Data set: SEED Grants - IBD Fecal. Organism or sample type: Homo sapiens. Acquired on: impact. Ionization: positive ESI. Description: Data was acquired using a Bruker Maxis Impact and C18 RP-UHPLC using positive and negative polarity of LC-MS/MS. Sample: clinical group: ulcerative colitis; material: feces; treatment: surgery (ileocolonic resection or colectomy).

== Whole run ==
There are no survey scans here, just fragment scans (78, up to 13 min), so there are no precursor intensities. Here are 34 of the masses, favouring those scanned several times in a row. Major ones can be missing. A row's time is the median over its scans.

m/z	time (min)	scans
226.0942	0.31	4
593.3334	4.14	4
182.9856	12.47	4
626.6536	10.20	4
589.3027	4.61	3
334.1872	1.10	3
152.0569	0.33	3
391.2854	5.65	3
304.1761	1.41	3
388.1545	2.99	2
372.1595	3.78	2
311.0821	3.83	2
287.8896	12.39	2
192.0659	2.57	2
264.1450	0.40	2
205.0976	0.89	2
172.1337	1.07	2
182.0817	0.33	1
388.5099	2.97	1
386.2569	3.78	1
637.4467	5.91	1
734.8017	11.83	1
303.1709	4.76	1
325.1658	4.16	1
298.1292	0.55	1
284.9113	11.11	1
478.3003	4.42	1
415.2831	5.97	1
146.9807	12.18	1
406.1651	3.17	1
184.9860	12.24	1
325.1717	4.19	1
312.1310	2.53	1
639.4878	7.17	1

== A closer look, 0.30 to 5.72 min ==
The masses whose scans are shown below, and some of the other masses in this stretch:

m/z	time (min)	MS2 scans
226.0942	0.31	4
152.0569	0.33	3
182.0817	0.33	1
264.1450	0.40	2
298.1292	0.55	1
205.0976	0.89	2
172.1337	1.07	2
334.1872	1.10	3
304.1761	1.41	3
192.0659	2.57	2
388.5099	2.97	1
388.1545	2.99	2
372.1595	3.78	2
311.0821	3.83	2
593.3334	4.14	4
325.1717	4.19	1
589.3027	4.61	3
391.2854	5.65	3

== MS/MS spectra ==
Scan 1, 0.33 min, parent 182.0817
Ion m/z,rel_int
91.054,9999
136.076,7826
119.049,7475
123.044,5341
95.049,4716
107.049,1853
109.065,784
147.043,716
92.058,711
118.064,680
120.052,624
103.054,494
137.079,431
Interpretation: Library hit: Tyrosine; C9H11NO3; [M+H]+; NC(Cc1ccc(O)cc1)C(=O)O. (Organic acids and derivatives / Carboxylic acids and derivatives).
Assigned peaks:
  91.054 C7H7+ benzyl/tropylium
  95.049 C6H7O+ from *c1ccc(O)cc1
  103.054 C8H7+ (CH5NO3 lost)
  107.049 C7H7O+ hydroxybenzyl
  109.065 C7H9O+ from *Cc1ccc(O)cc1
  118.064 C8H8N+ (CH2O2 + H2O lost)
  119.049 C8H7O+ (CH5NO2 lost)
  123.044 C7H7O2+ (C2H5NO lost)
  136.076 C8H10NO+ tyrosine immonium
  147.043 C9H7O2+ (H2O + NH3 lost)

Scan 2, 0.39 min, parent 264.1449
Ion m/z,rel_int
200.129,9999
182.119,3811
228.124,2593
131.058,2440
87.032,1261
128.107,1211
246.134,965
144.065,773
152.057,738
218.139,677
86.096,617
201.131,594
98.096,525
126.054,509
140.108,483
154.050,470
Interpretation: Likely formula C11H21NO6 ([M+H]+, ion C11H22NO6+). (p = 0.99). Class: Carboxylic acids and derivatives.
Assigned peaks:
  86.096 C5H12N+
  98.096 C6H12N+
  128.107 C7H14NO+
  140.108 C8H14NO+
  144.065 C6H10NO3+
  200.129 C10H18NO3+ (CH2O2 + H2O lost)
  218.139 C10H20NO4+ (CH2O2 lost)
  228.124 C11H18NO4+ (2 H2O lost)
  246.134 C11H20NO5+ (H2O lost)
Ranked candidates for C11H21NO6 [M+H]+:
  CC(C)CC(NCC(=O)C(O)C(O)CO)C(=O)O 0.19
  CC(C)CC(NCC1(O)OCC(O)C1O)C(=O)O (in silico) 0.16
  other 0.65

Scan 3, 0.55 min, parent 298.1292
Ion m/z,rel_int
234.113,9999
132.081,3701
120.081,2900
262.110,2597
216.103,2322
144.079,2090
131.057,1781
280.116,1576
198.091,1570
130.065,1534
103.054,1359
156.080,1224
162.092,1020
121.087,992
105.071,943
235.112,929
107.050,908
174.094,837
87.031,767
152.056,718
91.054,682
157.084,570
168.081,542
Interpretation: Likely formula C14H19NO6 ([M+H]+, ion C14H20NO6+). (p = 0.98).
Assigned peaks:
  91.054 C7H7+
  103.054 C8H7+
  107.050 C7H7O+
  120.081 C8H10N+
  130.065 C9H8N+
  132.081 C9H10N+
  152.056 C4H10NO5+
  156.080 C11H10N+
  162.092 C10H12NO+
  168.081 C12H10N+
  198.091 C13H12NO+
  216.103 C13H14NO2+
  234.113 C13H16NO3+ (CH2O2 + H2O lost)
Ranked candidates for C14H19NO6 [M+H]+:
  O=C(O)C(Cc1ccccc1)NCC1(O)OCC(O)C1O 0.28
  O=CC(NC(Cc1ccccc1)C(=O)O)C(O)C(O)CO (in silico) 0.05
  O=C(O)C(Cc1ccccc1)N=CC(O)C(O)C(O)CO (in silico) 0.03
  other 0.64

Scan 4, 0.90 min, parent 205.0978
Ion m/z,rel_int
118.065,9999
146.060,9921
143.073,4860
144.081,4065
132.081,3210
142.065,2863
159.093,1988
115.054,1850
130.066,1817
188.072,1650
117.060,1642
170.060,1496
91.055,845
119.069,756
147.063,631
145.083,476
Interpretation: Level 2: Tryptophan | C11H12N2O2 | [M+H]+ | NC(Cc1c[nH]c2ccccc12)C(=O)O. Compound class: Organoheterocyclic compounds / Indoles and derivatives.
Assigned peaks:
  91.055 C7H7+
  115.054 C9H7+ (C2H6N2O2 lost)
  118.065 C8H8N+ from *c1c[nH]c2ccccc12
  130.066 C9H8N+ indolylmethyl (quinolinium)
  132.081 C9H10N+ from *Cc1c[nH]c2ccccc12
  142.065 C10H8N+ (CH5NO2 lost)
  143.073 C10H9N+•
  144.081 C10H10N+ (CH3NO2 lost)
  146.060 C9H8NO+ (C2H5NO lost)
  159.093 C10H11N2+ tryptophan immonium
  170.060 C11H8NO+ (H2O + NH3 lost)
  188.072 C11H10NO2+ (NH3 lost)

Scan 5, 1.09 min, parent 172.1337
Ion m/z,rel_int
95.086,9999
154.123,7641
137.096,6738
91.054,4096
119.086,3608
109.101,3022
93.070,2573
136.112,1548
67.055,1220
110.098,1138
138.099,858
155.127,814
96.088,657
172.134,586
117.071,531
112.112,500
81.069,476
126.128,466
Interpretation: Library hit: gabapentin; C9H17NO2; [M+H]+; C(=O)(O)CC1(CN)CCCCC1. (Organic acids and derivatives / Carboxylic acids and derivatives).
Assigned peaks:
  81.069 C6H9+ (C3H9NO2 lost)
  91.054 C7H7+
  93.070 C7H9+
  95.086 C7H11+ (C2H7NO2 lost)
  109.101 C8H13+ (CH5NO2 lost)
  112.112 C7H14N+ from *C1(CN)CCCCC1
  119.086 C9H11+ (2 H2O + NH3 lost)
  126.128 C8H16N+ (CH2O2 lost)
  136.112 C9H14N+ (2 H2O lost)
  137.096 C9H13O+ (H2O + NH3 lost)
  154.123 C9H16NO+ (H2O lost)
  172.134 C9H18NO2+ (precursor)

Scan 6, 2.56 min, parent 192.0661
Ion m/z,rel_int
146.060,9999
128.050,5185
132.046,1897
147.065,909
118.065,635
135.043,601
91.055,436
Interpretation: Neutral formula C10H9NO3 ([M+H]+); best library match (2-oxo-2,3-dihydro-1H-indol-3-yl)acetic acid, SMILES O=C(O)CC1C(O)=Nc2ccccc21. The isomer 2-oxo-1,2,3,4-tetrahydroquinoline-4-carboxylic acid (O=C1CC(C(=O)O)c2ccccc2N1) fits about as well. Compound class: Organoheterocyclic compounds / Indoles and derivatives.
Assigned peaks:
  91.055 C7H7+
  118.065 C8H8N+ (C2H2O3 lost)
  128.050 C9H6N+ (CH2O2 + H2O lost)
  146.060 C9H8NO+ (CH2O2 lost)

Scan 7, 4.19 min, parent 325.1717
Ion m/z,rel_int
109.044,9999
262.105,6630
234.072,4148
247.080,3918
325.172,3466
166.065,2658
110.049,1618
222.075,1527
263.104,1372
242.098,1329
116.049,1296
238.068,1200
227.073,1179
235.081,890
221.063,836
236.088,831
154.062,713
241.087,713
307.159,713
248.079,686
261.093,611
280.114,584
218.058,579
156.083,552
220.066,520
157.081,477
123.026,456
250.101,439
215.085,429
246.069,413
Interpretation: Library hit: Citalopram; C20H21FN2O; [M+H]+; C1OC(CCCN(C)C)(c2ccc(F)cc2)c2ccc(C#N)cc21.
Assigned peaks:
  109.044 C7H6F+ fluorobenzyl
  116.049 C8H6N+
  156.083 C8H11FNO+
  166.065 C12H8N+
  215.085 C17H11+
  236.088 C16H11FN+ (C4H11NO lost)
  242.098 C15H13FNO+ (C5H9N lost)
  247.080 C17H10FN+•
  307.159 C20H20FN2+ (H2O lost)
  325.172 C20H22FN2O+ (precursor)

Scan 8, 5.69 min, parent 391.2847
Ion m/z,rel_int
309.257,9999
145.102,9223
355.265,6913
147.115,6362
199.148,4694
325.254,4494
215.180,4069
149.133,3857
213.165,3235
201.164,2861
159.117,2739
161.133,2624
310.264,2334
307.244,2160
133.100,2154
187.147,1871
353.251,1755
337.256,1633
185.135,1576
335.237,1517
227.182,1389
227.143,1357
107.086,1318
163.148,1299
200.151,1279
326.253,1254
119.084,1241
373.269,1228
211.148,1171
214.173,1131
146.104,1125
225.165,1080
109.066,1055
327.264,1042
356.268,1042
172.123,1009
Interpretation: [M+H]+ of C24H38O4. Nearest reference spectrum 12-Ketolithocholic acid, CC(CCC(=O)O)C1CCC2C3CCC4CC(O)CCC4(C)C3CC(=O)C12C; the fit is partial, so an isomer is as likely.
Assigned peaks:
  107.086 C8H11+
  133.100 C10H13+
  145.102 C11H13+
  149.133 C11H17+
  159.117 C12H15+
  161.133 C12H17+
  163.148 C12H19+
  187.147 C14H19+
  199.148 C15H19+
  201.164 C15H21+
  213.165 C16H21+
  215.180 C16H23+
  309.257 C23H33+
  355.265 C24H35O2+ (2 H2O lost)

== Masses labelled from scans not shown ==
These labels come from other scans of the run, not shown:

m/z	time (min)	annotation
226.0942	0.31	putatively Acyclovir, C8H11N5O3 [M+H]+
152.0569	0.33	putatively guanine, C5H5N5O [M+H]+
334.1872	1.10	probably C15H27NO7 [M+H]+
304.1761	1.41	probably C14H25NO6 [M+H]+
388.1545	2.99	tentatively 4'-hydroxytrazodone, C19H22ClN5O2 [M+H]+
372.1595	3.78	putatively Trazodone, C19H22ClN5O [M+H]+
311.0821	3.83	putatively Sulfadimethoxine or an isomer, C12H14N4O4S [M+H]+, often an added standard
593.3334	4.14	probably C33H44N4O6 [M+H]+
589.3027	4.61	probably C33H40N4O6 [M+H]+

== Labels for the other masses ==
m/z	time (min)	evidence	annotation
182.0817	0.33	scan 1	putatively Tyrosine, C9H11NO3 [M+H]+
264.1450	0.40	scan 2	probably C11H21NO6 [M+H]+
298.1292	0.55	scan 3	probably C14H19NO6 [M+H]+
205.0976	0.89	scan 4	putatively Tryptophan, C11H12N2O2 [M+H]+
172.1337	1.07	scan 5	putatively gabapentin, C9H17NO2 [M+H]+
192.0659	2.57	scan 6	putatively (2-oxo-2,3-dihydro-1H-indol-3-yl)acetic acid or an isomer, C10H9NO3 [M+H]+
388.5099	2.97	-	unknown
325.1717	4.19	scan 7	putatively Citalopram, C20H21FN2O [M+H]+
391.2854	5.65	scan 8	tentatively 12-Ketolithocholic acid or an isomer, C24H38O4 [M+H]+